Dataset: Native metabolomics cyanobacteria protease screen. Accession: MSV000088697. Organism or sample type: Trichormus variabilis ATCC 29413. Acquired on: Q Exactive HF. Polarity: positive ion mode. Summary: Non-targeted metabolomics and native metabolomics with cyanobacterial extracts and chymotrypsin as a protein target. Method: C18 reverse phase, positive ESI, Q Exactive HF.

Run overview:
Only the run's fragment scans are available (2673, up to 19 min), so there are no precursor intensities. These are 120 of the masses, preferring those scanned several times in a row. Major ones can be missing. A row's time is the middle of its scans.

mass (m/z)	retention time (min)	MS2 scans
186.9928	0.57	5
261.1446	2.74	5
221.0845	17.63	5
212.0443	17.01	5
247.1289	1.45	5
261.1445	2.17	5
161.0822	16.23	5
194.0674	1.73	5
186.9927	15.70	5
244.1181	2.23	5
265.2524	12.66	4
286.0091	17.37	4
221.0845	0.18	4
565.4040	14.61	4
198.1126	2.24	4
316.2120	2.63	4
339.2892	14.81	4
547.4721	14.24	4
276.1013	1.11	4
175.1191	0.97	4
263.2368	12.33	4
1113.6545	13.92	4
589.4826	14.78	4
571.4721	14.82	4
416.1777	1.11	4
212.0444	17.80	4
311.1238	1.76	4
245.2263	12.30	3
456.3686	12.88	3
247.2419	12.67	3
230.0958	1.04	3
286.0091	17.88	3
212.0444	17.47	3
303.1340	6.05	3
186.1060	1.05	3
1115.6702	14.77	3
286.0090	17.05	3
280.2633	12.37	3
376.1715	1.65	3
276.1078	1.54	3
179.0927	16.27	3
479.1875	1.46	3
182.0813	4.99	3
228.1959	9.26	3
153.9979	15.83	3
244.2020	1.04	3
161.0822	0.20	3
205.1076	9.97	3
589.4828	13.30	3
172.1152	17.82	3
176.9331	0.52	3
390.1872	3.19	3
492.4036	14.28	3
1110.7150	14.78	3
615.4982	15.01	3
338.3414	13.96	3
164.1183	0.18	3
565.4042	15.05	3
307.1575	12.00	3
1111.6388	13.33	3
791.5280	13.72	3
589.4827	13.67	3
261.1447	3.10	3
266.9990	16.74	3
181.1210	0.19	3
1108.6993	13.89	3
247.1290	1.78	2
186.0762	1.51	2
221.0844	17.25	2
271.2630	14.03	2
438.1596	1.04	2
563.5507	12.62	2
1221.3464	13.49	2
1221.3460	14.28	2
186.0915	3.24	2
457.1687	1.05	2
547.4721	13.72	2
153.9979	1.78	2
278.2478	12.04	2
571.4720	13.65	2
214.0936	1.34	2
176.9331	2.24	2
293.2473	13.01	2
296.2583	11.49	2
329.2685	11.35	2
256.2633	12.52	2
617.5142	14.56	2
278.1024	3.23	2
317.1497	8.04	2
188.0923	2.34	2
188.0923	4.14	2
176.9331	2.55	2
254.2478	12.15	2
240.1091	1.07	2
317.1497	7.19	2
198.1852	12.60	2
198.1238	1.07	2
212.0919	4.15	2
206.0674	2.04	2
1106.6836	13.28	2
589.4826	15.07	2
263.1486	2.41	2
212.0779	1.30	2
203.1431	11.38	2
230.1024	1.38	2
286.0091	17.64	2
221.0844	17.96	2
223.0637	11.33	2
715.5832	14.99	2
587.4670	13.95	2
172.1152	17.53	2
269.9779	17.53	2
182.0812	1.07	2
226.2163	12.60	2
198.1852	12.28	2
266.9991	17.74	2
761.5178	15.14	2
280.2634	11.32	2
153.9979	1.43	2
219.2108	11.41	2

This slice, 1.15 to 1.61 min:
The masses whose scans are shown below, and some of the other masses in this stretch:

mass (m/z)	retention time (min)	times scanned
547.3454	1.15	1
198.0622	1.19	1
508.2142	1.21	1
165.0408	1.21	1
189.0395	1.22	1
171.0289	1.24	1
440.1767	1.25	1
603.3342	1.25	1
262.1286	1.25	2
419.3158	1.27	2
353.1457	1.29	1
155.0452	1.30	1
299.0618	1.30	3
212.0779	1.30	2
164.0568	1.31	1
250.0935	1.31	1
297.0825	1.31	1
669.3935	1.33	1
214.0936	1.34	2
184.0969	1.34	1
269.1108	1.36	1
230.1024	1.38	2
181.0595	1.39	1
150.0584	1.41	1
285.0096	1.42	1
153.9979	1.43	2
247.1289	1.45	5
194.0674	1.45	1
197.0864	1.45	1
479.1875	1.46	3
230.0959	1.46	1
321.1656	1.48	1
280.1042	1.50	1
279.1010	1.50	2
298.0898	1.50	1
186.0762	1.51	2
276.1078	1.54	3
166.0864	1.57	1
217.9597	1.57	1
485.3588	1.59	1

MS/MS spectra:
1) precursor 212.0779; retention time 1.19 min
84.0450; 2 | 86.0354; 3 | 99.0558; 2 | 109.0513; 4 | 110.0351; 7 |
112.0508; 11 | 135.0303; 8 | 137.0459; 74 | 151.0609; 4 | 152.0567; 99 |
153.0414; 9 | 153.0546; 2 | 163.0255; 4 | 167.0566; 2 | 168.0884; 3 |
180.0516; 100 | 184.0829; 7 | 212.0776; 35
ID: Likely formula C7H9N5O3 ([M+H]+, ion C7H10N5O3+). (p = 0.95).
Peak formulas, by exact mass:
212.0776 precursor
184.0829 C6H10N5O2+ (loss of CO)
180.0516 C6H6N5O2+ (loss of CH4O)
153.0414 C5H5N4O2+ (loss of C2H5NO)
152.0567 C5H6N5O+ (loss of C2H4O2)
137.0459 C5H5N4O+ (loss of C2H5NO2)
135.0303 C5H3N4O+ (loss of C2H7NO2)
112.0508 C4H6N3O+
110.0351 C4H4N3O+

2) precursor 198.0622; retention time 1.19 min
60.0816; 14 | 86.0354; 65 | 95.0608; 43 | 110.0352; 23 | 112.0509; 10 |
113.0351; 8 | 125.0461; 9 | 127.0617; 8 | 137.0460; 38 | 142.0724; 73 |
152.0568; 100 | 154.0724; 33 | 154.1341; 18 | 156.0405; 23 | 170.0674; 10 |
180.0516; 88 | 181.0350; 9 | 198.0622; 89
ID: Likely formula C6H7N5O3 ([M+H]+, ion C6H8N5O3+). (p = 0.81).
Candidates for C6H7N5O3 [M+H]+, with the chance of each:
CN1C(=O)NC2=NNC=NC2(O)C1=O (10%)
Nc1nc(=O)c2c([nH]1)NC(O)C(=O)N2 (in silico) (7%)
NC1=NC2=NCC(=O)NC2(O)C(=O)N1 (in silico) (5%)
not listed (78%)
Peak formulas, by exact mass:
198.0622 precursor
180.0516 C6H6N5O2+ (loss of H2O)
170.0674 C5H8N5O2+ (loss of CO)
156.0405 C5H6N3O3+ (loss of CH2N2)
154.0724 C5H8N5O+ (loss of CO2)
152.0568 C5H6N5O+ (loss of CH2O2)
137.0460 C5H5N4O+ (loss of CH3NO2)
127.0617 C4H7N4O+ (loss of C2HNO2)
125.0461 C4H5N4O+ (loss of C2H3NO2)
113.0351 C4H5N2O2+ (loss of C2H3N3O)
112.0509 C4H6N3O+ (loss of C2H2N2O2)
110.0352 C4H4N3O+ (loss of C2H4N2O2)
95.0608 C5H7N2+

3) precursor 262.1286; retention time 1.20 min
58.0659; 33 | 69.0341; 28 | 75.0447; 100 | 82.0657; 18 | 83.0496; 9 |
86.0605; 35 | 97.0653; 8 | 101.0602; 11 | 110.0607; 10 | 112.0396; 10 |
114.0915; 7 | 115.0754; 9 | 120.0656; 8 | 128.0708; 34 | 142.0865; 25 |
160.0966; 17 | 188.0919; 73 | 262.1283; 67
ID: Best ion formula, uncertain: C11H20NO6+. (p = 0.88).
Peak formulas, by exact mass:
262.1283 precursor
188.0919 C8H14NO4+ (loss of C3H6O2)
160.0966 C7H14NO3+
142.0865 C7H12NO2+
128.0708 C6H10NO2+
120.0656 C4H10NO3+
115.0754 C6H11O2+
114.0915 C6H12NO+
112.0396 C5H6NO2+
110.0607 C6H8NO+
101.0602 C5H9O2+
97.0653 C6H9O+
86.0605 C4H8NO+
83.0496 C5H7O+
82.0657 C5H8N+
75.0447 C3H7O2+
69.0341 C4H5O+
58.0659 C3H8N+

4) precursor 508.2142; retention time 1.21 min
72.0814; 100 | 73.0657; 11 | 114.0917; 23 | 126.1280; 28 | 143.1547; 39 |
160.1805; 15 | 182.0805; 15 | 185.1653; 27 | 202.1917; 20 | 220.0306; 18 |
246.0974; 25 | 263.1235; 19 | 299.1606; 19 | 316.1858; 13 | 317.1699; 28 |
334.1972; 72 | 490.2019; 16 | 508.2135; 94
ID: Best ion formula, uncertain: C20H34N3O12+. Another ion of the same compound would help confirm this. (p = 0.55).
Peak formulas, by exact mass:
508.2135 precursor
334.1972 C14H28N3O6+
299.1606 C14H23N2O5+
246.0974 C10H16NO6+
202.1917 C10H24N3O+
185.1653 C10H21N2O+
160.1805 C8H22N3+
143.1547 C8H19N2+
126.1280 C8H16N+
114.0917 C6H12NO+
73.0657 C4H9O+
72.0814 C4H10N+

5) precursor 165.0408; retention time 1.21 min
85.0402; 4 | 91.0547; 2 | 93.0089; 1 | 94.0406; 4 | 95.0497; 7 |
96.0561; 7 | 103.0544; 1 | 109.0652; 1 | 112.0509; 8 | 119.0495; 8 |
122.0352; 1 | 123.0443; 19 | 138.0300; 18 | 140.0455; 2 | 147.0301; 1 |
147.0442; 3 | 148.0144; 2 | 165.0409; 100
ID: C6H4N4O2, seen as [M+H]+; assigned to Lumazine, O=c1[nH]c(=O)c2nccnc2[nH]1.

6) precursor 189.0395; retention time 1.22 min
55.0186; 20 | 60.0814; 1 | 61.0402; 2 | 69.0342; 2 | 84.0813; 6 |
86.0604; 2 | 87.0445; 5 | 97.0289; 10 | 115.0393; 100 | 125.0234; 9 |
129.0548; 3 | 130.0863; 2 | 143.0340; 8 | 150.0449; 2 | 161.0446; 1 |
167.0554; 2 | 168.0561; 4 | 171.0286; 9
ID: Ion formula C7H9O6+; adduct and structure open. (p = 1.00).
Candidates, with the chance of each:
Homocitric acid, O=C(O)CCC(O)(CC(=O)O)C(=O)O as [M+H-H2O]+ (25%)
Homoisocitric acid, O=C(O)CCC(C(=O)O)C(O)C(=O)O as [M+H-H2O]+ (8%)
2,3-dioxoheptanedioic acid, O=C(O)CCCC(=O)C(=O)C(=O)O as [M+H]+ (7%)
2,6-dioxoheptanedioic acid, O=C(O)C(=O)CCCC(=O)C(=O)O as [M+H]+ (5%)
not listed (55%)
Peak formulas, by exact mass:
171.0286 C7H7O5+ (loss of H2O)
143.0340 C6H7O4+ (loss of CH2O2)
125.0234 C6H5O3+ (loss of CH2O2 + H2O)
115.0393 C5H7O3+ (loss of C2H2O3)
97.0289 C5H5O2+ (loss of C2H4O4)
87.0445 C4H7O2+
55.0186 C3H3O+

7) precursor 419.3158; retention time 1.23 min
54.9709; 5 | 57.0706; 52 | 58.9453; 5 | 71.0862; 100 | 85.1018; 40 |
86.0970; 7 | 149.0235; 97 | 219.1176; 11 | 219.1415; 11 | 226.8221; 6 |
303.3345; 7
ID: Fragments with one fitting formula: 86.0970 C5H12N+, 85.1018 C6H13+, 71.0862 C5H11+. Formula: undetermined. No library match.

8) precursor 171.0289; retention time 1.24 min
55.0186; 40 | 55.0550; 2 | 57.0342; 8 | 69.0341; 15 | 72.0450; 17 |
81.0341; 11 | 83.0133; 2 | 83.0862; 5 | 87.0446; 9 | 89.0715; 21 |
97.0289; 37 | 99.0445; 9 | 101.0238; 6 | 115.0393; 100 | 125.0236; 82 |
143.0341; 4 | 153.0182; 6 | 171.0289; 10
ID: Ion formula C7H7O5+; adduct and structure open. (p = 1.00).
Peak formulas, by exact mass:
171.0289 precursor
153.0182 C7H5O4+ (loss of H2O)
125.0236 C6H5O3+ (loss of CH2O2)
115.0393 C5H7O3+ (loss of C2O2)
101.0238 C4H5O3+ (loss of C3H2O2)
99.0445 C5H7O2+ (loss of C2O3)
97.0289 C5H5O2+ (loss of C2H2O3)
87.0446 C4H7O2+ (loss of C3O3)
81.0341 C5H5O+ (loss of C2H2O4)
69.0341 C4H5O+
57.0342 C3H5O+
55.0186 C3H3O+

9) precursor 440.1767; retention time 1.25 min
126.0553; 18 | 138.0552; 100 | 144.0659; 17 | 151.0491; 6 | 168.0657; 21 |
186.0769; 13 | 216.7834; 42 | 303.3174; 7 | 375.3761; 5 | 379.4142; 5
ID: Likely formula C17H29NO12 ([M+H]+, ion C17H30NO12+). (p = 0.78).
Candidates for C17H29NO12 [M+H]+, with the chance of each:
CC(=O)NC1C(OC2C(C)OC(OC(C=O)CO)C(O)C2O)OC(CO)C(O)C1O (14%)
COC1OC(CO)C(O)C(OC2OC(C(=O)O)C(OC)C(O)C2(C)O)C1NC(C)=O (10%)
CC(=O)NC1C(OC2C(C(=O)O)OC(O)C(O)C2O)OC(CO)C(O)C1OC(C)C (6%)
COC1OC(CO)C(O)C(OC2OC(C(=O)O)C(OC)C(O)CC2O)C1NC(C)=O (4%)
not listed (66%)
Peak formulas, by exact mass:
186.0769 C8H12NO4+
168.0657 C8H10NO3+
144.0659 C6H10NO3+
138.0552 C7H8NO2+
126.0553 C6H8NO2+

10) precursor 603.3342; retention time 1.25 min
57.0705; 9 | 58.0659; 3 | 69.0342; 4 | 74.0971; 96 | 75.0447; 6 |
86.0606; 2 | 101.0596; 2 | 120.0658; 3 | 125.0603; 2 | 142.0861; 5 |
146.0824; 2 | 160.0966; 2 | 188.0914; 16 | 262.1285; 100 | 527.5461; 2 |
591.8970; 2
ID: Fragments with one fitting formula: 75.0447 C3H7O2+, 74.0971 C4H12N+, 57.0705 C4H9+. Formula: undetermined. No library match.

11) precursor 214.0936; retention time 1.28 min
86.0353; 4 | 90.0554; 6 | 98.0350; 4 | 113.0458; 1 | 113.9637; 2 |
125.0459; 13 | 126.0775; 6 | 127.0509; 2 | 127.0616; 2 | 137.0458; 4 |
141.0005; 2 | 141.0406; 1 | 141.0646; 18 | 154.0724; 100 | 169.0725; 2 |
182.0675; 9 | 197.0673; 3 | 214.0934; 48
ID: Likely formula C7H11N5O3 ([M+H]+, ion C7H12N5O3+). (p = 1.00).
Candidates for C7H11N5O3 [M+H]+, with the chance of each:
COC(=O)CNc1nc(N)[nH]c(=O)c1N (in silico) (18%)
not listed (82%)
Peak formulas, by exact mass:
214.0934 precursor
182.0675 C6H8N5O2+ (loss of CH4O)
154.0724 C5H8N5O+ (loss of C2H4O2)
125.0459 C4H5N4O+ (loss of C3H7NO2)
90.0554 C3H8NO2+

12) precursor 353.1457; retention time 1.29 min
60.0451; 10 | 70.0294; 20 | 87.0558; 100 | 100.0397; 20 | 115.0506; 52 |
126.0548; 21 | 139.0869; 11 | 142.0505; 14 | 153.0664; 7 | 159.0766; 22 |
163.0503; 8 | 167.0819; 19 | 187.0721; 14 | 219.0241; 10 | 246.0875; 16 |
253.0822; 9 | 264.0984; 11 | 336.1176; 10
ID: Likely formula C15H20N4O6 ([M+H]+, ion C15H21N4O6+). (p = 0.77).
Candidates for C15H20N4O6 [M+H]+, with the chance of each:
NCC(=O)NCC(=O)NCC(=O)NC(Cc1ccc(O)cc1)C(=O)O (21%)
Gly-Asn-Tyr, NCC(=O)NC(CC(N)=O)C(=O)NC(Cc1ccc(O)cc1)C(=O)O (6%)
Asn-Gly-Tyr, NC(=O)CC(N)C(=O)NCC(=O)NC(Cc1ccc(O)cc1)C(=O)O (5%)
not listed (68%)
Peak formulas, by exact mass:
264.0984 C12H14N3O4+ (loss of C3H7NO2)
253.0822 C11H13N2O5+
246.0875 C12H12N3O3+
187.0721 C7H11N2O4+
167.0819 C8H11N2O2+
163.0503 C8H7N2O2+
159.0766 C6H11N2O3+
153.0664 C7H9N2O2+
142.0505 C6H8NO3+
139.0869 C7H11N2O+
126.0548 C6H8NO2+
115.0506 C4H7N2O2+
100.0397 C4H6NO2+
87.0558 C3H7N2O+
70.0294 C3H4NO+
60.0451 C2H6NO+

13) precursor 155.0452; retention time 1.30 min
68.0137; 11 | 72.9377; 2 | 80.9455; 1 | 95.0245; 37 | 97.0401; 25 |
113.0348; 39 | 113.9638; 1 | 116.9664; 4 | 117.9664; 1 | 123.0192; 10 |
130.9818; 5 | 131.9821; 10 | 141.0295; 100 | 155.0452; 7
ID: Likely formula C6H6N2O3 ([M+H]+, ion C6H7N2O3+). (p = 0.96).
Candidates for C6H6N2O3 [M+H]+, with the chance of each:
methyl 2-oxo-1H-pyrazine-3-carboxylate, COC(=O)c1ncc[nH]c1=O (47%)
methyl 5-hydroxypyrimidine-2-carboxylate, COC(=O)c1ncc(O)cn1 (3%)
not listed (50%)
Peak formulas, by exact mass:
155.0452 precursor
141.0295 C5H5N2O3+ (loss of CH2)
123.0192 C5H3N2O2+ (loss of CH4O)
113.0348 C4H5N2O2+ (loss of C2H2O)
97.0401 C4H5N2O+ (loss of C2H2O2)
95.0245 C4H3N2O+ (loss of C2H4O2)
68.0137 C3H2NO+ (loss of C3H5NO2)

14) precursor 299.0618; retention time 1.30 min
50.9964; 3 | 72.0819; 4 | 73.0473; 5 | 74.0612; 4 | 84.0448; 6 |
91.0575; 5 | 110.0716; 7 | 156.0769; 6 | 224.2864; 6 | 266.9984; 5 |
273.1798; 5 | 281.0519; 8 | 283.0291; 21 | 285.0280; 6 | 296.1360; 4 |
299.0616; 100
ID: Losses from the precursor: H2O to 281.0519. Fragments with one fitting formula: 156.0769 C6H10N3O2+, 110.0716 C5H8N3+, 84.0448 C4H6NO+. Often a marker: 110.0716 (histidine immonium), 84.0448 (glutamate or glutamine fragment); isomers are possible. Formula: undetermined. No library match.

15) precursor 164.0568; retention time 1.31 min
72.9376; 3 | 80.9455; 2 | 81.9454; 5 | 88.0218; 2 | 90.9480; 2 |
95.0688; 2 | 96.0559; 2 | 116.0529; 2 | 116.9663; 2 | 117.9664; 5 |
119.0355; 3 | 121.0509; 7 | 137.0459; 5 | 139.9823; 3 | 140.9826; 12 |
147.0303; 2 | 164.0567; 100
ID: Ion formula C6H6N5O+; adduct and structure open.

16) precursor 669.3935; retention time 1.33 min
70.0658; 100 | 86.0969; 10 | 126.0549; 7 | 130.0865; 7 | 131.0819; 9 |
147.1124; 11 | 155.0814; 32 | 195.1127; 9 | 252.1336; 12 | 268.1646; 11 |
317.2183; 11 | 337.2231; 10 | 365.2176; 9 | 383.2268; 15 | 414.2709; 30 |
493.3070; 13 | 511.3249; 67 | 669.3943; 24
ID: Fragments with one fitting formula: 131.0819 C5H11N2O2+, 130.0865 C6H12NO2+, 126.0549 C6H8NO2+, 86.0969 C5H12N+, 70.0658 C4H8N+. Often a marker: 70.0658 (proline immonium); isomers are possible. Formula: undetermined. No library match.

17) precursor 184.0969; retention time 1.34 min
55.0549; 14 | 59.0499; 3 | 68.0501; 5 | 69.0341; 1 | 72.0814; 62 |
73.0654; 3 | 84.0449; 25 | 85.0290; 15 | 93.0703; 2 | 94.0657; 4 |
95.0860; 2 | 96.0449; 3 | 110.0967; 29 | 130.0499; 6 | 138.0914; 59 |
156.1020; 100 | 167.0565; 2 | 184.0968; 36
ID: Ion formula C9H14NO3+; adduct and structure open. (p = 1.00). Likely class: Carboxylic acids and derivatives. May be an in-source fragment.
Peak formulas, by exact mass:
184.0968 precursor
156.1020 C8H14NO2+ (loss of CO)
138.0914 C8H12NO+ (loss of CH2O2)
130.0499 C5H8NO3+ (loss of C4H6)
110.0967 C7H12N+ (loss of C2H2O3)
94.0657 C6H8N+ (loss of C3H6O3)
85.0290 C4H5O2+ (loss of C5H9NO)
84.0449 C4H6NO+
72.0814 C4H10N+
68.0501 C4H6N+
55.0549 C4H7+

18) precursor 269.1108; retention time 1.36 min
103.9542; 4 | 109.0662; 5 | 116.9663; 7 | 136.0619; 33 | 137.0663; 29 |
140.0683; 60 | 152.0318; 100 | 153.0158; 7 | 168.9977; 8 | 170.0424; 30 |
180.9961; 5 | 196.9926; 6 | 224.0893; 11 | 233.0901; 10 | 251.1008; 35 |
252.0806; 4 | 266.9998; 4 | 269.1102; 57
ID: Likely formula C10H18N2O5 ([M+Na]+, ion C10H18N2NaO5+). (p = 0.96). Likely class: Carboxylic acids and derivatives.
Candidates for C10H18N2O5 [M+Na]+, with the chance of each:
gamma-glutamylvaline, CC(C)C(NC(=O)CCC(N)C(=O)O)C(=O)O (9%)
CC(C)C(N)C(=O)OC(=O)CCC(N)C(=O)O (7%)
not listed (84%)
Peak formulas, by exact mass:
269.1102 precursor
251.1008 C10H16N2NaO4+ (loss of H2O)
224.0893 C9H15NNaO4+ (loss of CH3NO)
170.0424 C5H9NNaO4+ (loss of C5H9NO)
153.0158 C5H6NaO4+
152.0318 C5H7NNaO3+
140.0683 C5H11NNaO2+

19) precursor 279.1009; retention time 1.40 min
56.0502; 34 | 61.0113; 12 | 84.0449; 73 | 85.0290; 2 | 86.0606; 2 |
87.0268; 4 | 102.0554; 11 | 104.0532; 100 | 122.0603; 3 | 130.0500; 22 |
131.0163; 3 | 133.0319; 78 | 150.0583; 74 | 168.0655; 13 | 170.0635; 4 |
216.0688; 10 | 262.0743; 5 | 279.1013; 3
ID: Putatively gamma-Glutamylmethionine (C10H18N2O5S, [M+H]+): CSCCC(N=C(O)CCC(N)C(=O)O)C(=O)O.
Peak formulas, by exact mass:
279.1013 precursor
262.0743 C10H16NO5S+ (loss of NH3)
216.0688 C9H14NO3S+ (loss of CH5NO2)
170.0635 C8H12NOS+
168.0655 C8H10NO3+
150.0583 C5H12NO2S+
133.0319 C5H9O2S+
131.0163 C5H7O2S+
130.0500 C5H8NO3+
122.0603 C7H8NO+
104.0532 C4H10NS+
102.0554 C4H8NO2+
87.0268 C4H7S+
86.0606 C4H8NO+
85.0290 C4H5O2+
84.0449 C4H6NO+
61.0113 C2H5S+
56.0502 C3H6N+

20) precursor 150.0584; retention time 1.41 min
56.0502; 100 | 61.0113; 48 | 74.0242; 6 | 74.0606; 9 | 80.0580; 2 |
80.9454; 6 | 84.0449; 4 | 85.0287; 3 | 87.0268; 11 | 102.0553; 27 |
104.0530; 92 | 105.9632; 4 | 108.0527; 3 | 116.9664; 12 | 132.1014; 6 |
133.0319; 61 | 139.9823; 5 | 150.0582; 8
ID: Level 2: Methionine | C5H11NO2S | [M+H]+ | CSCCC(N)C(=O)O.
Peak formulas, by exact mass:
150.0582 precursor
133.0319 C5H9O2S+ (loss of NH3)
104.0530 C4H10NS+ (loss of CH2O2)
102.0553 C4H8NO2+ (loss of CH4S)
87.0268 C4H7S+ (loss of CH5NO2)
85.0287 C4H5O2+
84.0449 C4H6NO+
74.0606 C3H8NO+ (loss of C2H4OS)
74.0242 C2H4NO2+ (loss of C3H8S)
61.0113 C2H5S+ (loss of C3H7NO2)
56.0502 C3H6N+ (loss of C2H6O2S)

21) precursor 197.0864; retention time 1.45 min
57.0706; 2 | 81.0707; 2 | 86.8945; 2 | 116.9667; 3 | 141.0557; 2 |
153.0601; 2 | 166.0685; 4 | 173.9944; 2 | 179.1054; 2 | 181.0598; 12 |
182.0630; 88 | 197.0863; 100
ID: Best ion formula, uncertain: C7H10N5O2+. What was isolated is the M+1 isotope of that ion.

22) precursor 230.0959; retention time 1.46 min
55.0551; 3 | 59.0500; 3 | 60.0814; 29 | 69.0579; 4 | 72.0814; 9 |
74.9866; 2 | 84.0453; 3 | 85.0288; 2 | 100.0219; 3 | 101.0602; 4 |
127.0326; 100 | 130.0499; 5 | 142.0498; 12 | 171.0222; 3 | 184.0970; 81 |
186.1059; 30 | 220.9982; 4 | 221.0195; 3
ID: Ion formula C9H16N3O2S+; adduct and structure open. (p = 0.93).
Peak formulas, by exact mass:
186.1059 C8H16N3S+ (loss of CO2)
127.0326 C5H7N2S+
72.0814 C4H10N+
60.0814 C3H10N+

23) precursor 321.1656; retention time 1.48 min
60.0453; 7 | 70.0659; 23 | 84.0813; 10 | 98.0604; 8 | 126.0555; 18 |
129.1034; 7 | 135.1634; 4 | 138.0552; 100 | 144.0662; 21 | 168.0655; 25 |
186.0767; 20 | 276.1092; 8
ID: Ion formula C13H25N2O7+; adduct and structure open. (p = 1.00).
Peak formulas, by exact mass:
276.1092 C11H18NO7+ (loss of C2H7N)
186.0767 C8H12NO4+
168.0655 C8H10NO3+
144.0662 C6H10NO3+
138.0552 C7H8NO2+
129.1034 C6H13N2O+
126.0555 C6H8NO2+
98.0604 C5H8NO+
84.0813 C5H10N+
70.0659 C4H8N+
60.0453 C2H6NO+

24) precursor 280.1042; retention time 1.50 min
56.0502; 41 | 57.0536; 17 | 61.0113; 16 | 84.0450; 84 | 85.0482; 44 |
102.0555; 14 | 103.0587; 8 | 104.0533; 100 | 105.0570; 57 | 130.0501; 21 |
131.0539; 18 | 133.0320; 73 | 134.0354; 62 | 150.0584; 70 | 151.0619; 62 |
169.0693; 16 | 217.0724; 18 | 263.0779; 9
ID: [M+H]+ of C10H18N2O5S, probably gamma-Glutamylmethionine, CSCCC(NC(=O)CCC(N)C(=O)O)C(=O)O. (p = 0.74) Likely class: Carboxylic acids and derivatives. What was isolated is the M+1 isotope of that ion.

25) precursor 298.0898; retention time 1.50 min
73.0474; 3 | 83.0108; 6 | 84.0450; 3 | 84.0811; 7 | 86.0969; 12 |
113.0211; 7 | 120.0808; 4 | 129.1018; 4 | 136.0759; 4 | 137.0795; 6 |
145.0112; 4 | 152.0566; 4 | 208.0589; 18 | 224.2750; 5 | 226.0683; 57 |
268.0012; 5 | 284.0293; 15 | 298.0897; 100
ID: Likely formula C11H17NO7 ([M+Na]+, ion C11H17NNaO7+). (p = 0.91).
Candidates for C11H17NO7 [M+Na]+, with the chance of each:
CC(O)=NC1C2OCC(O2)C(O)C1OC(C)C(=O)O (48%)
CC(=O)NC1C2COC(O2)C(O)C1OC(C)C(=O)O (5%)
not listed (47%)
Peak formulas, by exact mass:
298.0897 precursor
226.0683 C8H13NNaO5+ (loss of C3H4O2)
208.0589 C8H11NNaO4+ (loss of C3H6O3)
152.0566 C4H10NO5+
145.0112 C3H6NaO5+
136.0759 C8H10NO+
120.0808 C8H10N+
113.0211 C3H6NaO3+
86.0969 C5H12N+
84.0811 C5H10N+
84.0450 C4H6NO+
83.0108 C2H4NaO2+

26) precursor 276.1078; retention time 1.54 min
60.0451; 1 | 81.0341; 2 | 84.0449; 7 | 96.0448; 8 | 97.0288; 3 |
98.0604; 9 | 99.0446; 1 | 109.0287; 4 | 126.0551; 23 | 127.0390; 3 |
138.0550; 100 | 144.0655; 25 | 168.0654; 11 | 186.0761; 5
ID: Appears at about the same time as scan 25, and the two masses fit one molecule, C11H17NO7, as [M+Na]+ there and [M+H]+ here. So this ion is probably C11H18NO7+.
Peak formulas, by exact mass:
186.0761 C8H12NO4+ (loss of C3H6O3)
168.0654 C8H10NO3+
144.0655 C6H10NO3+
138.0550 C7H8NO2+
126.0551 C6H8NO2+
98.0604 C5H8NO+
96.0448 C5H6NO+
84.0449 C4H6NO+

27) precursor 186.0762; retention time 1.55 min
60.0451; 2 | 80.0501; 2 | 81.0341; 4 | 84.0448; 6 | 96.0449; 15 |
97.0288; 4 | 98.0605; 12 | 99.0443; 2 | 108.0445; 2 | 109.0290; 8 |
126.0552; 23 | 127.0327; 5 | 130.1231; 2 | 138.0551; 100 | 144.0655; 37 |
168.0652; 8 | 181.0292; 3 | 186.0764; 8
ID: Ion formula C8H12NO4+; adduct and structure open. (p = 1.00). Likely class: Organooxygen compounds.
Peak formulas, by exact mass:
186.0764 precursor
168.0652 C8H10NO3+ (loss of H2O)
144.0655 C6H10NO3+ (loss of C2H2O)
138.0551 C7H8NO2+ (loss of CH4O2)
126.0552 C6H8NO2+ (loss of C2H4O2)
109.0290 C6H5O2+ (loss of C2H7NO2)
98.0605 C5H8NO+ (loss of C3H4O3)
97.0288 C5H5O2+ (loss of C3H7NO2)
96.0449 C5H6NO+ (loss of C3H6O3)
84.0448 C4H6NO+

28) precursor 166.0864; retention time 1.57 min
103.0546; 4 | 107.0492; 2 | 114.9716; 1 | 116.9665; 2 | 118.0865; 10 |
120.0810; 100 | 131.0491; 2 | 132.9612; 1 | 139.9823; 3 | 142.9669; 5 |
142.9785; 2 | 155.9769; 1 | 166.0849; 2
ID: Ion formula C9H12NO2+; adduct and structure open. (p = 1.00).
Peak formulas, by exact mass:
166.0849 precursor
120.0810 C8H10N+ (loss of CH2O2)

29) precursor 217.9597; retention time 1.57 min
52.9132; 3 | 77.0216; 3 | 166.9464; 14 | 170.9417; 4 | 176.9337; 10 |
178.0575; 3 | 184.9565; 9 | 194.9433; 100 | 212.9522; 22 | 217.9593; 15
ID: Reads as inorganic or metal-containing ion. (p = 0.80)

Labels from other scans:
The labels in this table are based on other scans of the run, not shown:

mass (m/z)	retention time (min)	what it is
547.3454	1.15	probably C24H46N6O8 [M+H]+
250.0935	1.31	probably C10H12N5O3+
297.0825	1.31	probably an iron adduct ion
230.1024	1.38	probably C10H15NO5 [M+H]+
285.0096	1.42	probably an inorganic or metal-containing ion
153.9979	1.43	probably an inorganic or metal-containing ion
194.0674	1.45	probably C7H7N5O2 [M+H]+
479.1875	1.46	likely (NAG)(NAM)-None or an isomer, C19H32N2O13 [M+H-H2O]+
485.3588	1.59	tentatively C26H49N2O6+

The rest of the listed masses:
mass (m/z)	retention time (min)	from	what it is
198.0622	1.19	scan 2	probably C6H7N5O3 [M+H]+
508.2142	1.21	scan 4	tentatively C20H34N3O12+
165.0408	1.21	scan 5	likely Lumazine, C6H4N4O2 [M+H]+
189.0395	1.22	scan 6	C7H9O6+
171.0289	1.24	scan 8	C7H7O5+
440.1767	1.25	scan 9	probably C17H29NO12 [M+H]+
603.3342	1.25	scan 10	unlabelled
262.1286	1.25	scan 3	tentatively C11H20NO6+
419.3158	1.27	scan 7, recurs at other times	unlabelled (perhaps background, or a peak's tail)
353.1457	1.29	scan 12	probably C15H20N4O6 [M+H]+
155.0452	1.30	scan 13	probably C6H6N2O3 [M+H]+
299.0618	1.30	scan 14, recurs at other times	unlabelled (perhaps background, or a peak's tail)
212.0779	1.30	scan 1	probably C7H9N5O3 [M+H]+
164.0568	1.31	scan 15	probably C6H6N5O+
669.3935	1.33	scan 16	unlabelled
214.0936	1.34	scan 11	probably C7H11N5O3 [M+H]+
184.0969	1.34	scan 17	C9H14NO3+
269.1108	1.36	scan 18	probably C10H18N2O5 [M+Na]+
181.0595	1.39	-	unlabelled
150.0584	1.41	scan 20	putatively Methionine, C5H11NO2S [M+H]+
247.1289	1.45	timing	probably [M+H]+ of the molecule that gives 269.1108 (C10H18N2O5)
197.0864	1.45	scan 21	perhaps an isotope peak of C7H10N5O2+
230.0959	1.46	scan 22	C9H16N3O2S+
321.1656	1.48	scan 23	C13H25N2O7+
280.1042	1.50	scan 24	perhaps an isotope peak of C10H19N2O5S+
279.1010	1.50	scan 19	putatively gamma-Glutamylmethionine, C10H18N2O5S [M+H]+
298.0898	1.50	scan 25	probably C11H17NO7 [M+Na]+
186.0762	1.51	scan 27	C8H12NO4+
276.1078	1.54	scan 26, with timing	probably [M+H]+ of the molecule that gives 298.0898 (C11H17NO7)
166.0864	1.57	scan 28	C9H12NO2+
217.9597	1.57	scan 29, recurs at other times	probably an inorganic or metal-containing ion (perhaps background, or a peak's tail)

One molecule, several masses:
- At 1.36 min, 2 masses probably come from one molecule, C10H18N2O5: 269.1108 [M+Na]+ and 247.1289 [M+H]+.
- At 1.50 min, 2 masses probably come from one molecule, C11H17NO7: 298.0898 [M+Na]+ and 276.1078 [M+H]+.